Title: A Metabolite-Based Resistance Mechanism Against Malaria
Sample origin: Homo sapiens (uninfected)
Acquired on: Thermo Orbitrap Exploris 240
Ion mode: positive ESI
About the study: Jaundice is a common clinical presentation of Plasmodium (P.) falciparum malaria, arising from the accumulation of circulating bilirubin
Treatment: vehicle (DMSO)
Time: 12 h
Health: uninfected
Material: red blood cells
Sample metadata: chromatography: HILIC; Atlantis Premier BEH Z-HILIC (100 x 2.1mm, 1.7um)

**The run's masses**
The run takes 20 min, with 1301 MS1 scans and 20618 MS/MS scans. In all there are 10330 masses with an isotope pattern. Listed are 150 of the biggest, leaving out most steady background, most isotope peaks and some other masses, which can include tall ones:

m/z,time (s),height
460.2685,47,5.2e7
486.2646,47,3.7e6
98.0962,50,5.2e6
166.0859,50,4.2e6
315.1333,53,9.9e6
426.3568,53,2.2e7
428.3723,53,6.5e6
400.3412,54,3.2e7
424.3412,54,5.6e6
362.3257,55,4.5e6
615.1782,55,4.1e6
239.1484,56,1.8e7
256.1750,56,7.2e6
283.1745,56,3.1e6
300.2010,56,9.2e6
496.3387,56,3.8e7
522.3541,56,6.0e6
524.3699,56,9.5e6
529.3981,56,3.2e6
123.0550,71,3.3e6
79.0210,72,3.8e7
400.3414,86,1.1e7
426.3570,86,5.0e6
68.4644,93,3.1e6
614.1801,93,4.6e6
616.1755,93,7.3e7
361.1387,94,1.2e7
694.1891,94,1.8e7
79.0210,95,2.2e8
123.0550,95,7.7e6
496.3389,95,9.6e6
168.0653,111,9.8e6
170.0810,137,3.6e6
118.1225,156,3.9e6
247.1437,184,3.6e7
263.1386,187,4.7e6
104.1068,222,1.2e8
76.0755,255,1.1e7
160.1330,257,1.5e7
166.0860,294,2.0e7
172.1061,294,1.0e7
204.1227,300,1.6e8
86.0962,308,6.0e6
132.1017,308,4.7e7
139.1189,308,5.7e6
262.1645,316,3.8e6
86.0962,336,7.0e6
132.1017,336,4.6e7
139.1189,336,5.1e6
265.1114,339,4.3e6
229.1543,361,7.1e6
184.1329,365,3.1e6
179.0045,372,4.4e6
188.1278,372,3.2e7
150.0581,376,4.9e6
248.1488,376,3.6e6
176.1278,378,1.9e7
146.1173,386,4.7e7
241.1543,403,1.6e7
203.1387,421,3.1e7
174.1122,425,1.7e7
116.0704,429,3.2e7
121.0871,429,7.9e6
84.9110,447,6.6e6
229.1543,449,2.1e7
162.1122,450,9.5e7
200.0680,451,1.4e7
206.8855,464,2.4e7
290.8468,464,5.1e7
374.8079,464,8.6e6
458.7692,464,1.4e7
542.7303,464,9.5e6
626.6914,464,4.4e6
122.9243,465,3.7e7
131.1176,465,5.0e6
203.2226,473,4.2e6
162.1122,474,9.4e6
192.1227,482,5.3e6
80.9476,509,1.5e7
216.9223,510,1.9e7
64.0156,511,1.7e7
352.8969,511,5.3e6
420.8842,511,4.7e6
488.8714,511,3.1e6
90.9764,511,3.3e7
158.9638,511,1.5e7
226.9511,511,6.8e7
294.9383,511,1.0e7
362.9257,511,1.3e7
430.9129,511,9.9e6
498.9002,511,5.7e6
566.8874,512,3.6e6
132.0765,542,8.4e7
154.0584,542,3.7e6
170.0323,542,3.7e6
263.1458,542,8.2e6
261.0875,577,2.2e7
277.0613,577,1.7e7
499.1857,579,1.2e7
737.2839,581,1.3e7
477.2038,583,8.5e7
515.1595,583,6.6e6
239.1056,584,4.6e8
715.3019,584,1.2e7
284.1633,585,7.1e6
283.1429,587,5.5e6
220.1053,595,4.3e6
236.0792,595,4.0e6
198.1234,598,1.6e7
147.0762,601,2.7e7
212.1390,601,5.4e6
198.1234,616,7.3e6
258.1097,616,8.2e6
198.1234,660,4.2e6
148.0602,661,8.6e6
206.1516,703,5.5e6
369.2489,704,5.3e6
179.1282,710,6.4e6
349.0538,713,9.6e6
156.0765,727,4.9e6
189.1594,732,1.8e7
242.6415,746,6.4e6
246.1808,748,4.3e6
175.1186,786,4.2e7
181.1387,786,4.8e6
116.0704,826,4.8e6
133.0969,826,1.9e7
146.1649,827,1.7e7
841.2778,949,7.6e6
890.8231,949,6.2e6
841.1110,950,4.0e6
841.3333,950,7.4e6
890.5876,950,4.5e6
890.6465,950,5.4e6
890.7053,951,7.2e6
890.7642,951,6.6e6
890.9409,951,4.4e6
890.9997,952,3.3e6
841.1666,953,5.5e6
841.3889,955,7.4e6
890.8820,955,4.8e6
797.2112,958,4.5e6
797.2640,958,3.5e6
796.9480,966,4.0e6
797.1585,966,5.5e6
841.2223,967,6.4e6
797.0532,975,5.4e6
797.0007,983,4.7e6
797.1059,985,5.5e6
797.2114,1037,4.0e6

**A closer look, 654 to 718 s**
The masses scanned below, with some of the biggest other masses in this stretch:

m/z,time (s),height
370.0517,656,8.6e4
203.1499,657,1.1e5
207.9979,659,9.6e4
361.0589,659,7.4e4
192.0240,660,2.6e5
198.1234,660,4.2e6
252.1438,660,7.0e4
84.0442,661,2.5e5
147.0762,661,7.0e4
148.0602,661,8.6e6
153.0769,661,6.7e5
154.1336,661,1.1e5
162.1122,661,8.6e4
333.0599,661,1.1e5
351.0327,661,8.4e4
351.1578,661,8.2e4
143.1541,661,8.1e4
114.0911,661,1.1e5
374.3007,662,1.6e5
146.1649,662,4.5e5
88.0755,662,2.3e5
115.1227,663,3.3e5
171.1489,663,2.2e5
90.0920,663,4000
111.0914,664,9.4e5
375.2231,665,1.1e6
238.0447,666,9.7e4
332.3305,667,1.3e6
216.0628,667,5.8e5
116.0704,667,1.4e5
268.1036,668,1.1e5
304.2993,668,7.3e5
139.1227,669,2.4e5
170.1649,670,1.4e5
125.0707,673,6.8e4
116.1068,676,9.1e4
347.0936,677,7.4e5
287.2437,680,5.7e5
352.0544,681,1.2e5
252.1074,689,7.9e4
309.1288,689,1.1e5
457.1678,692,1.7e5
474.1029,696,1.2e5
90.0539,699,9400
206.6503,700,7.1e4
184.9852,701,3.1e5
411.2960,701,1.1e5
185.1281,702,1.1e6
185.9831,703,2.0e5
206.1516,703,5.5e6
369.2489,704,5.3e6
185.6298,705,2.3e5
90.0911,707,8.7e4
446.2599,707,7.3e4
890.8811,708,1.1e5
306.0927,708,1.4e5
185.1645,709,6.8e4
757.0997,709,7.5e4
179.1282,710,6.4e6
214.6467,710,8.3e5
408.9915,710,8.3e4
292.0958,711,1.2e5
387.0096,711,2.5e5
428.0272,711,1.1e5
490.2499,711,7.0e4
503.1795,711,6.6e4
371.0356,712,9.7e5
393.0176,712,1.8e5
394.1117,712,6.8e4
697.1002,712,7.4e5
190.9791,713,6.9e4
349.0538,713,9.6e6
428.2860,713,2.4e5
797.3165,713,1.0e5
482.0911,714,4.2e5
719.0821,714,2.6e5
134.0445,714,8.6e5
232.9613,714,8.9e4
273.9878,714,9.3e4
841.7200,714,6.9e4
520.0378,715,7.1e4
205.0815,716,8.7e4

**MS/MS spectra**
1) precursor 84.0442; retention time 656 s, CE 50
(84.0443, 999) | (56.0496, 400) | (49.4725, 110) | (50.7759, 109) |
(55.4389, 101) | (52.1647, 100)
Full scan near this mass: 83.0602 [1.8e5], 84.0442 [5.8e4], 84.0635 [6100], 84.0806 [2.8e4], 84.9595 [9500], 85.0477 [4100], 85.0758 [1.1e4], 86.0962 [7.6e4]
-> Ion formula C4H6NO+; adduct and structure open. This scan alone may not settle the call.

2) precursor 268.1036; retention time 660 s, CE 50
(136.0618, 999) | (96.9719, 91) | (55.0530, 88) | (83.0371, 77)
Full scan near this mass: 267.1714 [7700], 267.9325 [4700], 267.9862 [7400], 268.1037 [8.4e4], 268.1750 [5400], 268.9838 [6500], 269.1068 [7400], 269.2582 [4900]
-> Ion formula C10H14N5O4+; adduct and structure open. (p = 0.91).
Assigned peaks: m/z 136.0618 C5H6N5+
Possible structures for C10H13N5O4 [M+H]+ (probability): 2-(hydroxymethyl)-5-(2-imino-1H-purin-9-yl)oxolane-3,4-diol, N=c1nc2c(c[nH]1)ncn2C1OC(CO)C(O)C1O, p=0.16; Adenosine, Nc1ncnc2c1ncn2C1OC(CO)C(O)C1O, p=0.05; 2-(6-aminopurin-9-yl)oxane-3,4,5-triol, Nc1ncnc2c1ncn2C1OCC(O)C(O)C1O, p=0.05; not listed, p=0.74

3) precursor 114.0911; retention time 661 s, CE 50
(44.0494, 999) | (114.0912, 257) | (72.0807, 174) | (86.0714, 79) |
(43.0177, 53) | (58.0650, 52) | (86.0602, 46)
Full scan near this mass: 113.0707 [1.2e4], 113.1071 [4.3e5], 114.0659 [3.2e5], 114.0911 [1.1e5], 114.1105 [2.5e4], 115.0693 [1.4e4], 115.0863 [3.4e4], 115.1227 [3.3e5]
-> Ion formula C6H12NO+; adduct and structure open. (p = 0.97).
Assigned peaks: m/z 43.0177 C2H3O+; m/z 44.0494 C2H6N+; m/z 58.0650 C3H8N+; m/z 72.0807 C4H10N+; m/z 86.0602 C4H8NO+; m/z 114.0912 C6H12NO+ (precursor)

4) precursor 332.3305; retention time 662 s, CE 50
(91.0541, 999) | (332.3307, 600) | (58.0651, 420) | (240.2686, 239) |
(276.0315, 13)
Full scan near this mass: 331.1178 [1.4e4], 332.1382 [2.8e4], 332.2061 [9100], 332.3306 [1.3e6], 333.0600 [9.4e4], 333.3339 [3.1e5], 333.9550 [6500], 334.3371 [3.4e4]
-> Benzyl-dimethyl-tetradecylammonium, CCCCCCCCCCCCCC[N+](C)(C)Cc1ccccc1 or a close isomer (C23H42N, [M]+). (p = 0.97). Likely class: Benzene and substituted derivatives.
Assigned peaks: m/z 58.0651 C3H8N+; m/z 91.0541 C7H7+; m/z 240.2686 C16H34N+; m/z 332.3307 C23H42N+ (precursor)

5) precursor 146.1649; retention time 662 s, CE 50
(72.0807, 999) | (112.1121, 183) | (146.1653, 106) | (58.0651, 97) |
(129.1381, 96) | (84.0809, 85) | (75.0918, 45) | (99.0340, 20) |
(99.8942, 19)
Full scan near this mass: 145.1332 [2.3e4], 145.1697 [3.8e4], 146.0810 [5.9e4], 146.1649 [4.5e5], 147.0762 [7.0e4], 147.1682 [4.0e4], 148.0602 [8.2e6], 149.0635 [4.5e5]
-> C7H19N3, seen as [M+H]+. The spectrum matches spermidine, NCCCCNCCCN (MSI level 2). (Organonitrogen compounds).
Assigned peaks: m/z 58.0651 C3H8N+; m/z 72.0807 C4H10N+; m/z 75.0918 C3H11N2+; m/z 129.1381 C7H17N2+; m/z 146.1653 C7H20N3+ (precursor)

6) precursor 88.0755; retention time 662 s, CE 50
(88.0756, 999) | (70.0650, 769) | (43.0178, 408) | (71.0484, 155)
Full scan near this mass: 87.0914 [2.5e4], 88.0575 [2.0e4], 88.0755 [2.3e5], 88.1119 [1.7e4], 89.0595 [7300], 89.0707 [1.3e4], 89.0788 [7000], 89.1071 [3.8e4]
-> C4H10NO+; most likely C4H9NO as [M+H]+. No structure assigned. (p = 0.95).
Assigned peaks: m/z 43.0178 C2H3O+; m/z 70.0650 C4H8N+; m/z 71.0484 C4H7O+; m/z 88.0756 C4H10NO+ (precursor)
Possible structures for C4H9NO [M+H]+ (probability): 3-aminobutan-2-one, CC(=O)C(C)N, p=0.12; 4-iminobutan-2-ol, CC(O)CC=N, p=0.03; not listed, p=0.85

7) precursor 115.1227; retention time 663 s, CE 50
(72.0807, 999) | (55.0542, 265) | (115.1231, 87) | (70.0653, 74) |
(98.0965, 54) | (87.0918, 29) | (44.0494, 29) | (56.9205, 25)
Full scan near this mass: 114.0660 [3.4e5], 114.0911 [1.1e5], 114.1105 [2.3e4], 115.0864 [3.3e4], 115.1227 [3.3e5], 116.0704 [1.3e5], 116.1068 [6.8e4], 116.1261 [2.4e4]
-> C6H15N2+; most likely C6H14N2 as [M+H]+. No structure assigned. (p = 0.74).
Assigned peaks: m/z 55.0542 C4H7+; m/z 70.0653 C4H8N+; m/z 72.0807 C4H10N+; m/z 98.0965 C6H12N+; m/z 115.1231 C6H15N2+ (precursor)
Possible structures for C6H14N2 [M+H]+ (probability): 2,4,5-trimethylimidazolidine, CC1NC(C)C(C)N1, p=0.05; 2-methyl-1,3-diazepane, CC1NCCCCN1, p=0.04; N'-ethenylbutane-1,4-diamine, C=CNCCCCN, p=0.04; 2-(aziridin-1-yl)-2-methylpropan-1-amine, CC(C)(CN)N1CC1, p=0.03; not listed, p=0.84

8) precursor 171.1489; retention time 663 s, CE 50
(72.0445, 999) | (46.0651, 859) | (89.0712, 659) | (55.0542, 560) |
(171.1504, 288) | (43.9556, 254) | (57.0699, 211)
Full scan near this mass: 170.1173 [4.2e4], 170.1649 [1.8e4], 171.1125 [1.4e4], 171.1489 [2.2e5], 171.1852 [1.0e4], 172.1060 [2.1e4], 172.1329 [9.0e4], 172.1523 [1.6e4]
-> 3-Cyclohexyl-1,1-dimethylurea, CN(C)C(=O)NC1CCCCC1; C9H18N2O, [M+H]+. No standard was run. (p = 0.90). Likely class: Organic carbonic acids and derivatives.
Assigned peaks: m/z 46.0651 C2H8N+; m/z 55.0542 C4H7+; m/z 57.0699 C4H9+; m/z 72.0445 C3H6NO+; m/z 89.0712 C3H9N2O+; m/z 171.1504 C9H19N2O+ (precursor)
Possible structures for C9H18N2O [M+H]+ (probability): 3-Cyclohexyl-1,1-dimethylurea, CN(C)C(=O)NC1CCCCC1, p=0.90; not listed, p=0.10

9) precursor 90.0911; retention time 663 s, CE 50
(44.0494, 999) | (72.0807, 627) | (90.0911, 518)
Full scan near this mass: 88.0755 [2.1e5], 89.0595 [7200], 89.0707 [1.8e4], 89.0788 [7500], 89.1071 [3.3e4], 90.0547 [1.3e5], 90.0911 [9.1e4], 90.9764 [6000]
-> C4H12NO+; most likely C4H11NO as [M+H]+. No structure assigned. (p = 0.99). Likely class: Organonitrogen compounds.
Assigned peaks: m/z 44.0494 C2H6N+; m/z 72.0807 C4H10N+; m/z 90.0911 C4H12NO+ (precursor)
Possible structures for C4H11NO [M+H]+ (probability): 2-(ethylamino)ethanol, CCNCCO, p=0.27; Dimethylethanolamine, CN(C)CCO, p=0.25; 3-(methylamino)propan-1-ol, CNCCCO, p=0.05; not listed, p=0.43

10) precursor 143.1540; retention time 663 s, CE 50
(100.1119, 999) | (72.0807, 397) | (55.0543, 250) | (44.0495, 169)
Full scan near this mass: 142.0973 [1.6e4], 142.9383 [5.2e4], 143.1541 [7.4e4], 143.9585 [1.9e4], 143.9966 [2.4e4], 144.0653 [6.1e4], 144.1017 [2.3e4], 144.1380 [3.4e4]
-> Ion formula C8H19N2+; adduct and structure open. (p = 1.00).
Assigned peaks: m/z 44.0495 C2H6N+; m/z 55.0543 C4H7+; m/z 72.0807 C4H10N+; m/z 100.1119 C6H14N+

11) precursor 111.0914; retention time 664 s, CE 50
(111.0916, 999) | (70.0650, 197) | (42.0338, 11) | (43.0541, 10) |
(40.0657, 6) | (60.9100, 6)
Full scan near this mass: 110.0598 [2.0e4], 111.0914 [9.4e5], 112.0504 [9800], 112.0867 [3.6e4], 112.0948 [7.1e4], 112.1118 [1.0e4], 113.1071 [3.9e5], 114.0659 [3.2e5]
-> Ion formula C6H11N2+; adduct and structure open. (p = 0.99).
Assigned peaks: m/z 42.0338 C2H4N+; m/z 43.0541 C3H7+; m/z 70.0650 C4H8N+; m/z 111.0916 C6H11N2+ (precursor)

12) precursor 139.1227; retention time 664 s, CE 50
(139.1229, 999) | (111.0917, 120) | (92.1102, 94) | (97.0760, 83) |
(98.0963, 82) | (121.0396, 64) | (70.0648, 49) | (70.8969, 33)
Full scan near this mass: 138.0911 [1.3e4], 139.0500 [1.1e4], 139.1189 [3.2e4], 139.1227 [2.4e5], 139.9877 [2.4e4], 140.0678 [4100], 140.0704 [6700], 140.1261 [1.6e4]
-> Ion formula C8H15N2+; adduct and structure open. (p = 0.99).
Assigned peaks: m/z 70.0648 C4H8N+; m/z 97.0760 C5H9N2+; m/z 98.0963 C6H12N+; m/z 111.0917 C6H11N2+; m/z 139.1229 C8H15N2+ (precursor)

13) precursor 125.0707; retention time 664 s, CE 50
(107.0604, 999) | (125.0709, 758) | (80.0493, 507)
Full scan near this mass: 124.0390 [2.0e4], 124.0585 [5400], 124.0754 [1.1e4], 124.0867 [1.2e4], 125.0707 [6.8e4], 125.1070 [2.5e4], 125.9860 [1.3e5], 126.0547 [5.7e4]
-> C6H9N2O+; most likely C6H8N2O as [M+H]+. No structure assigned. (p = 0.97).
Assigned peaks: m/z 80.0493 C5H6N+; m/z 107.0604 C6H7N2+; m/z 125.0709 C6H9N2O+ (precursor)
Possible structures for C6H8N2O [M+H]+ (probability): 2,4-diaminophenol, Nc1ccc(O)c(N)c1, p=0.23; 4-aminopyridine-3-methanol, Nc1ccncc1CO, p=0.11; 1H-1,4-diazepin-2-ylmethanol, OCC1=CN=CC=CN1, p=0.07; 5-Methyl-2-pyrazinemethanol, Cc1cnc(CO)cn1, p=0.04; not listed, p=0.55

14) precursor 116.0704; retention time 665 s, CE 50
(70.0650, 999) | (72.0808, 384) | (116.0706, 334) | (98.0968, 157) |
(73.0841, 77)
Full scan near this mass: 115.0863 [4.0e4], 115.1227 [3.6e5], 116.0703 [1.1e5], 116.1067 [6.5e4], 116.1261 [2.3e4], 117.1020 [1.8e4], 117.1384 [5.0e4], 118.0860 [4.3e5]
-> Proline, O=C(O)C1CCCN1; C5H9NO2, [M+H]+. No standard was run. (p = 0.94). Likely class: Carboxylic acids and derivatives.
Assigned peaks: m/z 70.0650 C4H8N+ pyrrolinium (proline/pyrrolidine immonium); m/z 72.0808 C4H10N+; m/z 116.0706 C5H10NO2+ (precursor)
Possible structures for C5H9NO2 [M+H]+ (probability): Proline, O=C(O)C1CCCN1, p=0.94; not listed, p=0.06

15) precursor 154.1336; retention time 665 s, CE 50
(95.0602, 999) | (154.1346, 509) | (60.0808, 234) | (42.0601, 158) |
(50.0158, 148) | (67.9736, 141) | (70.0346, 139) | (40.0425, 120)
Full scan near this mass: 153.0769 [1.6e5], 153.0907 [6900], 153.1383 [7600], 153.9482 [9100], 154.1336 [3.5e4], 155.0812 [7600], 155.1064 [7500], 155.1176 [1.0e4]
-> Ion formula C8H16N3+; adduct and structure open. Possibly formed in the source. (p = 0.96).
Assigned peaks: m/z 50.0158 C4H2+•; m/z 60.0808 C3H10N+; m/z 95.0602 C5H7N2+; m/z 154.1346 C8H16N3+ (precursor)

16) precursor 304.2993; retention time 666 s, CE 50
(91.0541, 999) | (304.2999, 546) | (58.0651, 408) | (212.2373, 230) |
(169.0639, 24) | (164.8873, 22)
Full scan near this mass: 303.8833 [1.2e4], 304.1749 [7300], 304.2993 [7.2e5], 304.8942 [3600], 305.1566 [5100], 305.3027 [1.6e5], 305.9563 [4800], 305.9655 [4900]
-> Ion formula C21H38N+; adduct and structure open. (p = 1.00). Likely class: Benzene and substituted derivatives.
Assigned peaks: m/z 58.0651 C3H8N+; m/z 91.0541 C7H7+; m/z 212.2373 C14H30N+; m/z 304.2999 C21H38N+ (precursor)

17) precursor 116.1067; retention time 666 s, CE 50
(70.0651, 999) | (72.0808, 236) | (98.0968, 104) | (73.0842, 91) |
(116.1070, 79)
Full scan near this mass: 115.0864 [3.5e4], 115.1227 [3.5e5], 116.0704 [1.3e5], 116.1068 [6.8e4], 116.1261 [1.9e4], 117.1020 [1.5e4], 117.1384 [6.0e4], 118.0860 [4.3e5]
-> Ion formula C6H14NO+; adduct and structure open. (p = 1.00).
Assigned peaks: m/z 70.0651 C4H8N+; m/z 72.0808 C4H10N+; m/z 98.0968 C6H12N+; m/z 116.1070 C6H14NO+ (precursor)

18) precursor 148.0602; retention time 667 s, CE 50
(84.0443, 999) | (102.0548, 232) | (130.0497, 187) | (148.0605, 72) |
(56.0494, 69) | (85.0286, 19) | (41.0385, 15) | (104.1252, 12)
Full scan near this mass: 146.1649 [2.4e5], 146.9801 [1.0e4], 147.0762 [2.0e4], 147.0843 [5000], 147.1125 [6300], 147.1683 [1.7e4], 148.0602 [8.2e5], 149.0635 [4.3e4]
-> [M+H]+ of glutamic acid (C5H9NO4); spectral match. O=C(O)C(N)CCC(=O)O. Compound class: Carboxylic acids and derivatives.
Assigned peaks: m/z 56.0494 C3H6N+; m/z 84.0443 C4H6NO+; m/z 85.0286 C4H5O2+; m/z 102.0548 C4H8NO2+; m/z 130.0497 C5H8NO3+; m/z 148.0605 C5H10NO4+ (precursor)

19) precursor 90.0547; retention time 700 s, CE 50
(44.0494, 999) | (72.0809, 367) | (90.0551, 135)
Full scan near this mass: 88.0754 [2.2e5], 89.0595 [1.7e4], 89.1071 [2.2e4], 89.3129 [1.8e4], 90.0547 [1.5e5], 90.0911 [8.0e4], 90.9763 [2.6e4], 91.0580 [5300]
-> [M+H]+ of C3H7NO2; best candidate, uncertain: Alanine, CC(N)C(=O)O. (p = 0.51). Likely class: Carboxylic acids and derivatives.
Assigned peaks: m/z 44.0494 C2H6N+; m/z 90.0551 C3H8NO2+ (precursor)
Possible structures for C3H7NO2 [M+H]+ (probability): Alanine, CC(N)C(=O)O, p=0.51; Sarcosine, CNCC(=O)O, p=0.13; not listed, p=0.36

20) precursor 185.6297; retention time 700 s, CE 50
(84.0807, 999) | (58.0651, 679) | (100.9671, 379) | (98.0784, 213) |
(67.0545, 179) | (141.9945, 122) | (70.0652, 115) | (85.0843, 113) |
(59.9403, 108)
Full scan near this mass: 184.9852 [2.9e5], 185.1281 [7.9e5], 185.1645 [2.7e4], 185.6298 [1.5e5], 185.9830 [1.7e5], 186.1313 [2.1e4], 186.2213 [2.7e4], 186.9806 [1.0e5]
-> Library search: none. Formula: undetermined. The spectrum may be mixed.

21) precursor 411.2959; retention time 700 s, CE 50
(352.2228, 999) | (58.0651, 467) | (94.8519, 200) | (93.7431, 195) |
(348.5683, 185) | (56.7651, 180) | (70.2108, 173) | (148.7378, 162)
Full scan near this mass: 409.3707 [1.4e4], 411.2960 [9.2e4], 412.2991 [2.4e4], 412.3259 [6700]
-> Ion formula C21H39N4O4+; adduct and structure open. (p = 0.99).
Assigned peaks: m/z 58.0651 C3H8N+; m/z 352.2228 C18H30N3O4+

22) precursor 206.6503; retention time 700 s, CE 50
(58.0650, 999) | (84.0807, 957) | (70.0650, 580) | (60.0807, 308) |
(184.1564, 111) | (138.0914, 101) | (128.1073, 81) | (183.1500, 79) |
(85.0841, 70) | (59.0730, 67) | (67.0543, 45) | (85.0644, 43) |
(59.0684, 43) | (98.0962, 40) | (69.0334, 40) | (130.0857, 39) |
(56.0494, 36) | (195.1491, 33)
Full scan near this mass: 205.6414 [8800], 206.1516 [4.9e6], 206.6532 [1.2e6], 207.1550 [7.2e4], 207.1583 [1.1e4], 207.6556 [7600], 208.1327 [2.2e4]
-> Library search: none. Formula: undetermined. The spectrum may be mixed.

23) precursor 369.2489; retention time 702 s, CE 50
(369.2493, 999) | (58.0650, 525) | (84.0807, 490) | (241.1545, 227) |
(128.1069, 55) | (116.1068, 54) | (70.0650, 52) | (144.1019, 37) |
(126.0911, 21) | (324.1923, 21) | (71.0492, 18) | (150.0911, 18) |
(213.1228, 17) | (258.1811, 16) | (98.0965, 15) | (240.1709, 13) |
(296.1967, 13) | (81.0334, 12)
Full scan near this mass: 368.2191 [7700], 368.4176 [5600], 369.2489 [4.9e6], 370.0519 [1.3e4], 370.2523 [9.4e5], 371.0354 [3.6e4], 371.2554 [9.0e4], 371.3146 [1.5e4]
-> Ion formula probably C18H33N4O4+. (p = 0.77).
Assigned peaks: m/z 58.0650 C3H8N+; m/z 70.0650 C4H8N+; m/z 84.0807 C5H10N+; m/z 116.1068 C6H14NO+; m/z 128.1069 C7H14NO+; m/z 144.1019 C7H14NO2+; m/z 241.1545 C12H21N2O3+; m/z 369.2493 C18H33N4O4+ (precursor)

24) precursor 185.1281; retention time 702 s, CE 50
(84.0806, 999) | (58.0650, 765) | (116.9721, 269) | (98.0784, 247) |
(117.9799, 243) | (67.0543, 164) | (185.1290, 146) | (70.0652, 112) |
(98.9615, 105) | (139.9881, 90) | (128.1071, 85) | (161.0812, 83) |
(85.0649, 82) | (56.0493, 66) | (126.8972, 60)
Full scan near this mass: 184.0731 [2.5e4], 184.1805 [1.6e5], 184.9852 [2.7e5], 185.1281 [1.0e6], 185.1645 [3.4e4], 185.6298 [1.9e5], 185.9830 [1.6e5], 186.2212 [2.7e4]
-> Ion formula C9H17N2O2+; adduct and structure open. (p = 1.00).
Assigned peaks: m/z 56.0493 C3H6N+; m/z 58.0650 C3H8N+; m/z 67.0543 C5H7+; m/z 70.0652 C4H8N+; m/z 84.0806 C5H10N+; m/z 85.0649 C5H9O+; m/z 128.1071 C7H14NO+; m/z 185.1290 C9H17N2O2+ (precursor)

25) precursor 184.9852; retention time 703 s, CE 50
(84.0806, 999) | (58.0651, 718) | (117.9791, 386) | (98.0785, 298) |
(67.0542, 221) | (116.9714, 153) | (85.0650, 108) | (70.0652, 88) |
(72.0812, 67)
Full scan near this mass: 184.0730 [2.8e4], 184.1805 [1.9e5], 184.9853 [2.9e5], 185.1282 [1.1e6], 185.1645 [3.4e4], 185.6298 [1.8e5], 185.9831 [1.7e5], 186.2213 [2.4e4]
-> Reads as inorganic or metal-containing ion. This scan alone may not settle the call. (p = 0.78) The spectrum may be mixed.

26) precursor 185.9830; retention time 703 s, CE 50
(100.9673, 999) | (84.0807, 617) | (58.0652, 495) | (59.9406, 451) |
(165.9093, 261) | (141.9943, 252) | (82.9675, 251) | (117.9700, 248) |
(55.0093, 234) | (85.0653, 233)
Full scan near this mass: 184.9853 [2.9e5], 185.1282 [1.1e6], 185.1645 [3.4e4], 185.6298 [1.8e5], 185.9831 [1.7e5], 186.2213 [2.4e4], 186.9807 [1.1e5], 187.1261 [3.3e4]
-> Reads as inorganic or metal-containing ion. This scan alone may not settle the call. (p = 0.78) The spectrum may be mixed.

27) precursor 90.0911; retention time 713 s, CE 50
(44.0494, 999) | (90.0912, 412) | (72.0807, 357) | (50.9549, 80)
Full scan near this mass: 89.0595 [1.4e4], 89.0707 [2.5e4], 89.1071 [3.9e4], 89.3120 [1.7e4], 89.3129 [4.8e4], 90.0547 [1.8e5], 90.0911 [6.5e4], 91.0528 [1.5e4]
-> C4H12NO+; most likely C4H11NO as [M+H]+. No structure assigned. (p = 0.90) The spectrum may be mixed.
Assigned peaks: m/z 44.0494 C2H6N+; m/z 72.0807 C4H10N+; m/z 90.0912 C4H12NO+ (precursor)
Possible structures for C4H11NO [M+H]+ (probability): Dimethylethanolamine, CN(C)CCO, p=0.41; 2-(ethylamino)ethanol, CCNCCO, p=0.07; not listed, p=0.52

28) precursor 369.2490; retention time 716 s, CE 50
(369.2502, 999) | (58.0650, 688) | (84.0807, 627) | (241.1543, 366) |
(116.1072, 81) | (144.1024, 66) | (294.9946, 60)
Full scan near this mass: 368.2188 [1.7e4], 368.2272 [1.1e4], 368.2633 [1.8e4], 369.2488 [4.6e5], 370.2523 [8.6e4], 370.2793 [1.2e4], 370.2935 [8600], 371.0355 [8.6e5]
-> Ion formula probably C18H33N4O4+. (p = 0.77).
Assigned peaks: m/z 58.0650 C3H8N+; m/z 84.0807 C5H10N+; m/z 116.1072 C6H14NO+; m/z 144.1024 C7H14NO2+; m/z 241.1543 C12H21N2O3+; m/z 369.2502 C18H33N4O4+ (precursor)

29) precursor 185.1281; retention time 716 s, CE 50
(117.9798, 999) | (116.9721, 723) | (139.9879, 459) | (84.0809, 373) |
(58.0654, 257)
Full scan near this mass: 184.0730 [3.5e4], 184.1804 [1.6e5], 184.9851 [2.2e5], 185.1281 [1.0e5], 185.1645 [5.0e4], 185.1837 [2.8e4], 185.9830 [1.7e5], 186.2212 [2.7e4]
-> Ion formula probably C9H17N2O2+. Some main peaks are unassigned, so the spectrum may be mixed. The spectrum may be mixed.

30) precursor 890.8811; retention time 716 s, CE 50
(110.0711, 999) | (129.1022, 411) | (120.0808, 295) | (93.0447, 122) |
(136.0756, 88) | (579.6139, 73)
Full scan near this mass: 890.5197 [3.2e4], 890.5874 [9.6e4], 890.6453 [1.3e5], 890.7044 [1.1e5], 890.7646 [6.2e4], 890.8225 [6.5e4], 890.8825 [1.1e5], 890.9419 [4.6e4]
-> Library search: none. Formula: undetermined. Low-mass fragments fit 136.0756 C8H10NO+, 129.1022 C6H13N2O+, 120.0808 C8H10N+, 110.0711 C5H8N3+, 93.0447 C5H5N2+. The spectrum may be mixed.

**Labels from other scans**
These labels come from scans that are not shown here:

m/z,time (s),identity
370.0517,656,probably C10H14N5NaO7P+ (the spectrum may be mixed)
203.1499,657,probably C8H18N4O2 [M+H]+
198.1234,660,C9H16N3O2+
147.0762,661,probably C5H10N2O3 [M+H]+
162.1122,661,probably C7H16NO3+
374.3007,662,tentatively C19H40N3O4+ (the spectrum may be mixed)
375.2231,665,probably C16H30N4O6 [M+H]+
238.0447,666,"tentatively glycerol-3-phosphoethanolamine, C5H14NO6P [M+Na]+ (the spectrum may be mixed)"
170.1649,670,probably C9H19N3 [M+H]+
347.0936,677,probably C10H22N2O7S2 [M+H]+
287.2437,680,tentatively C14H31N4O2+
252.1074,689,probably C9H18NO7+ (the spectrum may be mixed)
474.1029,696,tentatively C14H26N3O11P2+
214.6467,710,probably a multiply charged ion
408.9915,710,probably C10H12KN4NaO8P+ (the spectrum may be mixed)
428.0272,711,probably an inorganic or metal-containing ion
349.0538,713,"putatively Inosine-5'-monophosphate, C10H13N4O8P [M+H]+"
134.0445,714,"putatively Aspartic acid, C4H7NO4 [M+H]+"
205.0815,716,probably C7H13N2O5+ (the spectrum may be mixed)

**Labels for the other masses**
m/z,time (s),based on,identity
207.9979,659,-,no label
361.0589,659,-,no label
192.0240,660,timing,probably [M+2Na-H]+ of the molecule that gives 148.0602 (putatively glutamic acid)
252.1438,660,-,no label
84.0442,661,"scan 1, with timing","C4H6NO+, probably an in-source fragment of the molecule that gives 148.0602 (putatively glutamic acid)"
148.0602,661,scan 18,"putatively glutamic acid, C5H9NO4 [M+H]+"
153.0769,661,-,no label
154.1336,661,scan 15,C8H16N3+
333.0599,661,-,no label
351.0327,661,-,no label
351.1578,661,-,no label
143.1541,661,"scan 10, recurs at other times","C8H19N2+ (perhaps background, or a peak's tail)"
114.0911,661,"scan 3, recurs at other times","C6H12NO+ (perhaps background, or a peak's tail)"
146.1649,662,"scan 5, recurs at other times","putatively spermidine, C7H19N3 [M+H]+ (perhaps background, or a peak's tail)"
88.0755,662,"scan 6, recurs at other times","probably C4H9NO [M+H]+ (perhaps background, or a peak's tail)"
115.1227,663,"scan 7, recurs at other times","probably C6H14N2 [M+H]+ (perhaps background, or a peak's tail)"
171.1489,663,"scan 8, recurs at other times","3-Cyclohexyl-1,1-dimethylurea, C9H18N2O [M+H]+ (perhaps background, or a peak's tail)"
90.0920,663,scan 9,probably C4H11NO [M+H]+
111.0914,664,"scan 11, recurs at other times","C6H11N2+ (perhaps background, or a peak's tail)"
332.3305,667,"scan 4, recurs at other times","Benzyl-dimethyl-tetradecylammonium or an isomer, C23H42N [M]+, usually a lab contaminant (perhaps background, or a peak's tail)"
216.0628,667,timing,probably [M+H]+ of the molecule that gives 238.0447 (tentatively glycerol-3-phosphoethanolamine)
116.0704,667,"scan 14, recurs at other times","Proline, C5H9NO2 [M+H]+ (perhaps background, or a peak's tail)"
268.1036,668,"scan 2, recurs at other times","C10H14N5O4+ (perhaps background, or a peak's tail)"
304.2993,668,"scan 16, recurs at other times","C21H38N+ (perhaps background, or a peak's tail)"
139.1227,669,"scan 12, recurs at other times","C8H15N2+ (perhaps background, or a peak's tail)"
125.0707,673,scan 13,probably C6H8N2O [M+H]+
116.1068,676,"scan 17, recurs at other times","C6H14NO+ (perhaps background, or a peak's tail)"
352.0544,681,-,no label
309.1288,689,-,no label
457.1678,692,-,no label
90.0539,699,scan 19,"tentatively Alanine, C3H7NO2 [M+H]+"
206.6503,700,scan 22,no label
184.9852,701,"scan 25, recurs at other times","probably an inorganic or metal-containing ion (perhaps background, or a peak's tail)"
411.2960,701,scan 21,C21H39N4O4+
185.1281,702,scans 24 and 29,C9H17N2O2+
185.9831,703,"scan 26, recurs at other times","probably an inorganic or metal-containing ion (perhaps background, or a peak's tail)"
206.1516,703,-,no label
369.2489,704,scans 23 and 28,tentatively C18H33N4O4+
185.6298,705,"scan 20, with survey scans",probably an isotope peak of 185.1281
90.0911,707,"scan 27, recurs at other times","probably C4H11NO [M+H]+ (the spectrum may be mixed) (perhaps background, or a peak's tail)"
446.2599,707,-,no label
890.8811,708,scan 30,no label
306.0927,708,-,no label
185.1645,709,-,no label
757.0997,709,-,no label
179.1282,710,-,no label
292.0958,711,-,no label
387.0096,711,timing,probably [M+K]+ of the molecule that gives 349.0538 (putatively Inosine-5'-monophosphate)
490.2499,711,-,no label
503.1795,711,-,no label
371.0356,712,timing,probably [M+Na]+ of the molecule that gives 349.0538 (putatively Inosine-5'-monophosphate)
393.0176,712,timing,probably [M+2Na-H]+ of the molecule that gives 349.0538 (putatively Inosine-5'-monophosphate)
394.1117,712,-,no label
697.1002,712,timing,probably [2M+H]+ of the molecule that gives 349.0538 (putatively Inosine-5'-monophosphate)
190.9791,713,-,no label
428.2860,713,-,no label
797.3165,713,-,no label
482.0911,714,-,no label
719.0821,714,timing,probably [2M+Na]+ of the molecule that gives 349.0538 (putatively Inosine-5'-monophosphate)
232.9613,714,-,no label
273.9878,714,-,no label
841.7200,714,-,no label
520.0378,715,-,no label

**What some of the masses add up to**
- At 661 s, 3 masses probably come from one molecule, putatively glutamic acid (C5H9NO4): 148.0602 [M+H]+, 192.0240 [M+2Na-H]+ and 84.0442 fragment.
- At 666 s, 2 masses probably come from one molecule, tentatively glycerol-3-phosphoethanolamine (C5H14NO6P): 238.0447 [M+Na]+ and 216.0628 [M+H]+.
- At 713 s, 6 masses probably come from one molecule, putatively Inosine-5'-monophosphate (C10H13N4O8P): 349.0538 [M+H]+, 371.0356 [M+Na]+, 387.0096 [M+K]+, 393.0176 [M+2Na-H]+, 697.1002 [2M+H]+ and 719.0821 [2M+Na]+.